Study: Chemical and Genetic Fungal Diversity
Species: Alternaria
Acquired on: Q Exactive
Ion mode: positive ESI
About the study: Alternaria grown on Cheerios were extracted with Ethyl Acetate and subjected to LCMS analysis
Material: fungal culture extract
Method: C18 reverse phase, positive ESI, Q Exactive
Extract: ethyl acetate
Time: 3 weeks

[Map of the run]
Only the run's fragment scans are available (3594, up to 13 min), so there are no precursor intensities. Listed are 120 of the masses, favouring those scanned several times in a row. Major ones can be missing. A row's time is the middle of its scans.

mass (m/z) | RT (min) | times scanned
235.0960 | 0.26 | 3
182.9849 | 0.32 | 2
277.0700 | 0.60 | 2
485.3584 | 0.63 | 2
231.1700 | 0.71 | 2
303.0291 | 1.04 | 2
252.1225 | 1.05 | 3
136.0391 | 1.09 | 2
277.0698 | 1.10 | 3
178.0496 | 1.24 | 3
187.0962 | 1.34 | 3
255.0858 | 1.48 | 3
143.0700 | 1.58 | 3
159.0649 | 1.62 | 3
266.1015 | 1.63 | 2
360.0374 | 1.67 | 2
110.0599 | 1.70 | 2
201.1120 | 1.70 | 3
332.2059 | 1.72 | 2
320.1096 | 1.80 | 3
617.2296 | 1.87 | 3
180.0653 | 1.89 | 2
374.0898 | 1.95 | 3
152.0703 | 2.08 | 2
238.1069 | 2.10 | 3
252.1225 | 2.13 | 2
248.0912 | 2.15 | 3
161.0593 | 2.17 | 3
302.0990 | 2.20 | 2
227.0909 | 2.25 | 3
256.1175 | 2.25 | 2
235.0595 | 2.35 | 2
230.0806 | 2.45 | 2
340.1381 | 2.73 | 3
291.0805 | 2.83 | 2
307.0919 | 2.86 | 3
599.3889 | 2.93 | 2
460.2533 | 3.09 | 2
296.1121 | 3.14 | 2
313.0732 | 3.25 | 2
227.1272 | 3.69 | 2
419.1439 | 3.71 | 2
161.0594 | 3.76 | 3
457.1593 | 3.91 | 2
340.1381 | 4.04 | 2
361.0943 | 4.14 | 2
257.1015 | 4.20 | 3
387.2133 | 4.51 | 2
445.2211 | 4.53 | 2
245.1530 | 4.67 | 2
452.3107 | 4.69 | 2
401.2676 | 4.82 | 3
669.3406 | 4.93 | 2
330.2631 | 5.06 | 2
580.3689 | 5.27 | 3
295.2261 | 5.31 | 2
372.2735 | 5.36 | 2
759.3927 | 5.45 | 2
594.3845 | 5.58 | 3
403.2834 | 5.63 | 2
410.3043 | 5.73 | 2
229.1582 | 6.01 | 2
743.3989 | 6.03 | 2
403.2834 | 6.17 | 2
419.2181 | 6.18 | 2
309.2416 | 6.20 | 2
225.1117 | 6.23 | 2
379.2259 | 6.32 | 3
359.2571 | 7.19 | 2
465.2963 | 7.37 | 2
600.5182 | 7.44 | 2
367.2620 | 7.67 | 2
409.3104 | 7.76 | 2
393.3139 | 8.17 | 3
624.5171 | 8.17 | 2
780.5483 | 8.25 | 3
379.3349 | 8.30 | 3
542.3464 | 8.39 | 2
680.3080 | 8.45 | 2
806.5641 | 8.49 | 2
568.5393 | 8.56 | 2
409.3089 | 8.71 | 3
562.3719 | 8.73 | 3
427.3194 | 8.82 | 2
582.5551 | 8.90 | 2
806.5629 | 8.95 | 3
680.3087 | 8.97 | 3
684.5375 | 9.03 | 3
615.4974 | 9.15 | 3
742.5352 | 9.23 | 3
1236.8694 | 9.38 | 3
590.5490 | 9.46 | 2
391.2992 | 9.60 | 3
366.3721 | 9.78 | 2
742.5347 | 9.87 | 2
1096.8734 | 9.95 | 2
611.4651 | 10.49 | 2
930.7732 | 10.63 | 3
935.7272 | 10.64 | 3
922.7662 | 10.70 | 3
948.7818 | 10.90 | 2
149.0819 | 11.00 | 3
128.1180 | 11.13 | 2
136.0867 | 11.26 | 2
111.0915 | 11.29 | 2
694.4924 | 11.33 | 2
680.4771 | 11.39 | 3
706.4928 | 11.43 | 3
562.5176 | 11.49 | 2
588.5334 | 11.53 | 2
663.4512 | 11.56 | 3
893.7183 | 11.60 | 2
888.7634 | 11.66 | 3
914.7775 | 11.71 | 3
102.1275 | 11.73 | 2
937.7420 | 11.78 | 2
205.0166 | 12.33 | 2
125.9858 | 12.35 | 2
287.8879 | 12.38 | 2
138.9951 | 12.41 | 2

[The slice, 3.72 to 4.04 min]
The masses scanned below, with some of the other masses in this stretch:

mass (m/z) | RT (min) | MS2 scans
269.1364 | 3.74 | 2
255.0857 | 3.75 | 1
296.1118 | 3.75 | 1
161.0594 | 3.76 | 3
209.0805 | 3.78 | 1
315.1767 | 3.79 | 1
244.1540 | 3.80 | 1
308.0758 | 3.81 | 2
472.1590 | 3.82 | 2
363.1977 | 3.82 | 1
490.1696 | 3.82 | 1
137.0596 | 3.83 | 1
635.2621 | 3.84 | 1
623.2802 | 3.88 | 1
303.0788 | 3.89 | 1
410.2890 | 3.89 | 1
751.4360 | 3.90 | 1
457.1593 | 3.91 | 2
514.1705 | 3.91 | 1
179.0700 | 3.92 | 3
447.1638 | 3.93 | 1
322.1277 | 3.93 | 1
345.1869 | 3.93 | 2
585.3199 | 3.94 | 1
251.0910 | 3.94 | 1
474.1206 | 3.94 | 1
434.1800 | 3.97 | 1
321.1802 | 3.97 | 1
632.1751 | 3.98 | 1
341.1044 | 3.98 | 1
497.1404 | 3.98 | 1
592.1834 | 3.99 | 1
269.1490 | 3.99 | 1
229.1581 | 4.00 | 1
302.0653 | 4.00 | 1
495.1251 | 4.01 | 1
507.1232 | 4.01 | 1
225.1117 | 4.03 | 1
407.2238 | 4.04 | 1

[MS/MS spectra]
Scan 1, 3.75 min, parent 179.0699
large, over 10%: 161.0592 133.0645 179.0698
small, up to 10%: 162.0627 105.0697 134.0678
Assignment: Tentatively 4-Methoxycinnamic acid, COc1ccc(C=CC(=O)O)cc1 (C10H10O3, [M+H]+).
Chance of each structure for C10H10O3 [M+H]+:
4-Methoxycinnamic acid, COc1ccc(C=CC(=O)O)cc1, p=68%
not listed, p=32%
Fragment ions:
105.0697 = C8H9+ loss of C2H2O3
133.0645 = C9H9O+ loss of CH2O2
161.0592 = C10H9O2+ loss of H2O
179.0698 = C10H11O3+ precursor

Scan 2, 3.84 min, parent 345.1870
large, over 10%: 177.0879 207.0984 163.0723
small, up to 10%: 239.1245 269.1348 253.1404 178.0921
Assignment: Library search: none. No formula scored well.

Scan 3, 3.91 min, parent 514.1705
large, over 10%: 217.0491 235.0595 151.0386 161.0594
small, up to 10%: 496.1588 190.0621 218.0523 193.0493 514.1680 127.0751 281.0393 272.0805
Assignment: The ion is C26H28NO10+.
Fragment ions:
151.0386 = C8H7O3+
161.0594 = C10H9O2+
193.0493 = C10H9O4+
217.0491 = C12H9O4+
235.0595 = C12H11O5+
496.1588 = C26H26NO9+ loss of H2O
514.1680 = C26H28NO10+ precursor

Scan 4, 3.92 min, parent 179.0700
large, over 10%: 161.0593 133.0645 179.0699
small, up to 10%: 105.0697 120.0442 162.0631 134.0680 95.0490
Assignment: The ion is C10H11O3+.
Fragment ions:
105.0697 = C8H9+ loss of C2H2O3
133.0645 = C9H9O+ loss of CH2O2
161.0593 = C10H9O2+ loss of H2O
179.0699 = C10H11O3+ precursor

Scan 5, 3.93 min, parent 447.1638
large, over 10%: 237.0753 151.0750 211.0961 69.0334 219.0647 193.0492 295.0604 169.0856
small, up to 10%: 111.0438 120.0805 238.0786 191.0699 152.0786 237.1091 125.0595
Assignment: Tentative composition C23H27O9+.
Fragment ions:
69.0334 = C4H5O+
111.0438 = C6H7O2+
125.0595 = C7H9O2+
151.0750 = C9H11O2+
169.0856 = C9H13O3+
191.0699 = C11H11O3+
193.0492 = C10H9O4+
211.0961 = C11H15O4+
219.0647 = C12H11O4+
237.0753 = C12H13O5+

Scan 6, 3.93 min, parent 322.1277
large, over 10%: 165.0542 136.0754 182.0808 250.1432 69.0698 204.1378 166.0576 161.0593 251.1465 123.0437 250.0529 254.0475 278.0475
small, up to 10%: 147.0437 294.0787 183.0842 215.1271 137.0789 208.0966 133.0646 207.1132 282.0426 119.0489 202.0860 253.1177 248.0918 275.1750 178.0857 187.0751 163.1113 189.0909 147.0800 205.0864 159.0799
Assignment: Likely formula C16H19NO6 ([M+H]+, ion C16H20NO6+).
Fragment ions:
69.0698 = C5H9+
119.0489 = C8H7O+
123.0437 = C7H7O2+ loss of C9H13NO4
133.0646 = C9H9O+ loss of C7H11NO5
136.0754 = C8H10NO+ loss of C8H10O5
147.0437 = C9H7O2+ loss of C7H13NO4
161.0593 = C10H9O2+ loss of C6H11NO4
165.0542 = C9H9O3+ loss of C7H11NO3
178.0857 = C10H12NO2+ loss of C6H8O4
182.0808 = C9H12NO3+ loss of C7H8O3
187.0751 = C12H11O2+ loss of C4H9NO4
202.0860 = C12H12NO2+ loss of C4H8O4
204.1378 = C13H18NO+ loss of C3H2O5
208.0966 = C11H14NO3+ loss of C5H6O3
248.0918 = C13H14NO4+ loss of C3H6O2
250.1432 = C14H20NO3+ loss of C2O3

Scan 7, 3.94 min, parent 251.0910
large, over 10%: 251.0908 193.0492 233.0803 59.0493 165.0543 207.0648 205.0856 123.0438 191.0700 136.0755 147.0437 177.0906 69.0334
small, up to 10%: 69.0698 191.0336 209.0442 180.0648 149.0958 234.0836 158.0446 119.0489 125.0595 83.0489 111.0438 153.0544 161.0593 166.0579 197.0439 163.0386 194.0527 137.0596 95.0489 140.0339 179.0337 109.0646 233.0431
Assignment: The ion is C13H15O5+.
Fragment ions:
59.0493 = C3H7O+ loss of C10H8O4
69.0334 = C4H5O+ loss of C9H10O4
69.0698 = C5H9+ loss of C8H6O5
83.0489 = C5H7O+ loss of C8H8O4
95.0489 = C6H7O+ loss of C7H8O4
111.0438 = C6H7O2+ loss of C7H8O3
119.0489 = C8H7O+ loss of C5H8O4
123.0438 = C7H7O2+ loss of C6H8O3
125.0595 = C7H9O2+ loss of C6H6O3
137.0596 = C8H9O2+ loss of C5H6O3
147.0437 = C9H7O2+ loss of C4H8O3
149.0958 = C10H13O+ loss of C3H2O4
153.0544 = C8H9O3+ loss of C5H6O2
161.0593 = C10H9O2+ loss of C3H6O3
163.0386 = C9H7O3+ loss of C4H8O2
165.0543 = C9H9O3+ loss of C4H6O2
177.0906 = C11H13O2+ loss of C2H2O3
191.0336 = C10H7O4+ loss of C3H8O
191.0700 = C11H11O3+ loss of C2H4O2
193.0492 = C10H9O4+ loss of C3H6O
197.0439 = C9H9O5+ loss of C4H6
205.0856 = C12H13O3+ loss of CH2O2
207.0648 = C11H11O4+ loss of C2H4O
209.0442 = C10H9O5+ loss of C3H6
233.0803 = C13H13O4+ loss of H2O
251.0908 = C13H15O5+ precursor

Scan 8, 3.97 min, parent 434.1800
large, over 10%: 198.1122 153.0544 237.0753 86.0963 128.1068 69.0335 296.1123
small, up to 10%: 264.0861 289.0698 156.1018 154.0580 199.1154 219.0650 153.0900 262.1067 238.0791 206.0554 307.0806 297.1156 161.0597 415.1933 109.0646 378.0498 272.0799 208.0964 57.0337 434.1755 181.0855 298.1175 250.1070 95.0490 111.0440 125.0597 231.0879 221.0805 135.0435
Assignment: Tentative composition C22H28NO8+.
Fragment ions:
57.0337 = C3H5O+
69.0335 = C4H5O+
86.0963 = C5H12N+
109.0646 = C7H9O+
128.1068 = C7H14NO+
153.0544 = C8H9O3+
153.0900 = C9H13O2+
156.1018 = C8H14NO2+
161.0597 = C10H9O2+
181.0855 = C10H13O3+
198.1122 = C10H16NO3+
208.0964 = C11H14NO3+
219.0650 = C12H11O4+
237.0753 = C12H13O5+ loss of C10H15NO3
262.1067 = C14H16NO4+ loss of C8H12O4
264.0861 = C13H14NO5+ loss of C9H14O3
289.0698 = C15H13O6+ loss of C7H15NO2
296.1123 = C14H18NO6+ loss of C8H10O2
307.0806 = C15H15O7+ loss of C7H13NO
434.1755 = C22H28NO8+ precursor

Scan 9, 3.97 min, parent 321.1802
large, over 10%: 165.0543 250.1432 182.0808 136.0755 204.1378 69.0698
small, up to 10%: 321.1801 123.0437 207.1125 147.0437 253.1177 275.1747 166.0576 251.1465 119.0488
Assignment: Likely formula C17H24N2O4 ([M+H]+, ion C17H25N2O4+).
Chance of each structure for C17H24N2O4 [M+H]+:
CC(C)=CCOc1ccc(CC(NC(=O)C(C)N)C(=O)O)cc1 (in silico), p=15%
not listed, p=85%
Fragment ions:
69.0698 = C5H9+
123.0437 = C7H7O2+ loss of C10H18N2O2
136.0755 = C8H10NO+ loss of C9H15NO3
147.0437 = C9H7O2+ loss of C8H18N2O2
165.0543 = C9H9O3+ loss of C8H16N2O
182.0808 = C9H12NO3+ loss of C8H13NO
204.1378 = C13H18NO+ loss of C4H7NO3
207.1125 = C11H15N2O2+ loss of C6H10O2
250.1432 = C14H20NO3+ loss of C3H5NO
253.1177 = C12H17N2O4+ loss of C5H8
275.1747 = C16H23N2O2+ loss of CH2O2
321.1801 = C17H25N2O4+ precursor

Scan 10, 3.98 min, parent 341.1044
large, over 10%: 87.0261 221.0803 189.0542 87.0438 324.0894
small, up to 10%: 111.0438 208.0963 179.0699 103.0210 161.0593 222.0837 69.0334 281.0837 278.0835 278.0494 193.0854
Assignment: Tentative composition C16H21O6S+. This scan alone may not settle the call.
Fragment ions:
69.0334 = C4H5O+
87.0261 = C4H7S+
87.0438 = C4H7O2+
103.0210 = C4H7OS+
111.0438 = C6H7O2+
161.0593 = C10H9O2+ loss of C6H12O4S
179.0699 = C10H11O3+ loss of C6H10O3S
189.0542 = C11H9O3+ loss of C5H12O3S
221.0803 = C12H13O4+ loss of C4H8O2S
281.0837 = C14H17O4S+ loss of C2H4O2

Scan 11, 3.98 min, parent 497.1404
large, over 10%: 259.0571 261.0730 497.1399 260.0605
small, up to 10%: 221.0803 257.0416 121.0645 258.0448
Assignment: Likely formula C24H26O10 ([M+Na]+, ion C24H26NaO10+).
Fragment ions:
121.0645 = C8H9O+
221.0803 = C12H13O4+
257.0416 = C12H10NaO5+
259.0571 = C12H12NaO5+
261.0730 = C12H14NaO5+
497.1399 = C24H26NaO10+ precursor

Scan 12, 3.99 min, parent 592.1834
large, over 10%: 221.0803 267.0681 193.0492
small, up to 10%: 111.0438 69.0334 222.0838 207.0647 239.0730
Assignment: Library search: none. No formula scored well. Fragments with one fitting formula: 111.0438 C6H7O2+, 69.0334 C4H5O+.

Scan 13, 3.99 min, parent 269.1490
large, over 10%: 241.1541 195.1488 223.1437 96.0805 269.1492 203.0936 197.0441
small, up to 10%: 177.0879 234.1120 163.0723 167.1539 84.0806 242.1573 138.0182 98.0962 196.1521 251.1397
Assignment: Likely formula C13H20N2O4 ([M+H]+, ion C13H21N2O4+).
Chance of each structure for C13H20N2O4 [M+H]+:
Gramipiperazine B, CCC(C)C1NC(=O)C2CCCC(C(=O)O)N2C1=O, p=25%
CC(C)CC1NC(=O)C2CCCC(C(=O)O)N2C1=O (in silico), p=3%
not listed, p=72%
Fragment ions:
84.0806 = C5H10N+ loss of C8H11NO4
96.0805 = C6H10N+ loss of C7H11NO4
98.0962 = C6H12N+ loss of C7H9NO4
138.0182 = C6H4NO3+ loss of C7H17NO
167.1539 = C10H19N2+ loss of C3H2O4
195.1488 = C11H19N2O+ loss of C2H2O3
203.0936 = C12H13NO2+•
223.1437 = C12H19N2O2+ loss of CH2O2
234.1120 = C13H16NO3+ loss of H2O + NH3
241.1541 = C12H21N2O3+ loss of CO
269.1492 = C13H21N2O4+ precursor

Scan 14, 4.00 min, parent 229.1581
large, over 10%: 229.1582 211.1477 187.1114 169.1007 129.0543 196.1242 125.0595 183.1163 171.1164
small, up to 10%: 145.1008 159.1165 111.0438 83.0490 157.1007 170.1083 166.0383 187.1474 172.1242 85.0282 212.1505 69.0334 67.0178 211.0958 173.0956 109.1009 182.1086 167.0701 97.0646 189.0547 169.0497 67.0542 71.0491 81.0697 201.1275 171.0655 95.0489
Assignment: The ion is C16H21O+.
Fragment ions:
67.0178 = C4H3O+ loss of C12H18
67.0542 = C5H7+ loss of C11H14O
69.0334 = C4H5O+ loss of C12H16
71.0491 = C4H7O+ loss of C12H14
81.0697 = C6H9+ loss of C10H12O
83.0490 = C5H7O+ loss of C11H14
95.0489 = C6H7O+ loss of C10H14
97.0646 = C6H9O+ loss of C10H12
109.1009 = C8H13+ loss of C8H8O
145.1008 = C11H13+ loss of C5H8O
157.1007 = C12H13+ loss of C4H8O
159.1165 = C12H15+ loss of C4H6O
169.1007 = C13H13+ loss of C3H8O
170.1083 = C13H14+•
171.1164 = C13H15+ loss of C3H6O
172.1242 = C13H16+•
173.0956 = C12H13O+ loss of C4H8
183.1163 = C14H15+ loss of C2H6O
187.1114 = C13H15O+ loss of C3H6
187.1474 = C14H19+ loss of C2H2O
196.1242 = C15H16+•
201.1275 = C14H17O+ loss of C2H4
211.1477 = C16H19+ loss of H2O
229.1582 = C16H21O+ precursor

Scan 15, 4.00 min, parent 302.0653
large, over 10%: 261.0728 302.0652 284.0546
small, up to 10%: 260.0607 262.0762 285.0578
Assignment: Likely formula C15H11NO6 ([M+H]+, ion C15H12NO6+). Much of the strong signal is not assigned to this ion.

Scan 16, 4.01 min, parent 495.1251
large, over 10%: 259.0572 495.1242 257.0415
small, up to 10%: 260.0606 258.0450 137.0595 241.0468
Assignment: Tentative composition C24H24NaO10+.
Fragment ions:
137.0595 = C8H9O2+
257.0415 = C12H10NaO5+
259.0572 = C12H12NaO5+
495.1242 = C24H24NaO10+ precursor

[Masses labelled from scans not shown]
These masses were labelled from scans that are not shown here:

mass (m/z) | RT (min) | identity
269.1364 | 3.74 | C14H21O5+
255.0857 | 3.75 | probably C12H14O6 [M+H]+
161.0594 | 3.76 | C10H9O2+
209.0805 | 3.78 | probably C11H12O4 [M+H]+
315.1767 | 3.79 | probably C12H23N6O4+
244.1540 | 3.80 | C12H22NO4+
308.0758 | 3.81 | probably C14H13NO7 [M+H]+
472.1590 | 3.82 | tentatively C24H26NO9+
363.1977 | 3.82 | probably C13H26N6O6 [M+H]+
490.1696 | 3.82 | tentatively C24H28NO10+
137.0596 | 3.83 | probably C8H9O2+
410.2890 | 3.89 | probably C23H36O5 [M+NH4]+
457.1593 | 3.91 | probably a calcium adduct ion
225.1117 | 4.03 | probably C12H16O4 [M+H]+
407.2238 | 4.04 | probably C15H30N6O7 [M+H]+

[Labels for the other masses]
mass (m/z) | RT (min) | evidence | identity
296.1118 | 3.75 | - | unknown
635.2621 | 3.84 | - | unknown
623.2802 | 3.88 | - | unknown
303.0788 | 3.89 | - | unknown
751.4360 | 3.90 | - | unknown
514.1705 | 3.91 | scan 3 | C26H28NO10+
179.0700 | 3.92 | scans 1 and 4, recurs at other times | tentatively 4-Methoxycinnamic acid, C10H10O3 [M+H]+ (perhaps background, or a peak's tail)
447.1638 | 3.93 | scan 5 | tentatively C23H27O9+
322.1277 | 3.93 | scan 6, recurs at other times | probably C16H19NO6 [M+H]+ (perhaps background, or a peak's tail)
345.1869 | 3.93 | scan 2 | unknown
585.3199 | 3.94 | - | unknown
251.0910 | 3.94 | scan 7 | C13H15O5+
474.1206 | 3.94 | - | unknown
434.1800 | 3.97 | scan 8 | tentatively C22H28NO8+
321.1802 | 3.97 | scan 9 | probably C17H24N2O4 [M+H]+
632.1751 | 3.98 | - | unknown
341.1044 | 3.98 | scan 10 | tentatively C16H21O6S+
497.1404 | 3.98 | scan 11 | probably C24H26O10 [M+Na]+
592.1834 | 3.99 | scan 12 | unknown
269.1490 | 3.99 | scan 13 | probably C13H20N2O4 [M+H]+
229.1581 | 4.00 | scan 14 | C16H21O+
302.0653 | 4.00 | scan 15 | probably C15H11NO6 [M+H]+ (the spectrum may be mixed)
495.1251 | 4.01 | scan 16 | tentatively C24H24NaO10+
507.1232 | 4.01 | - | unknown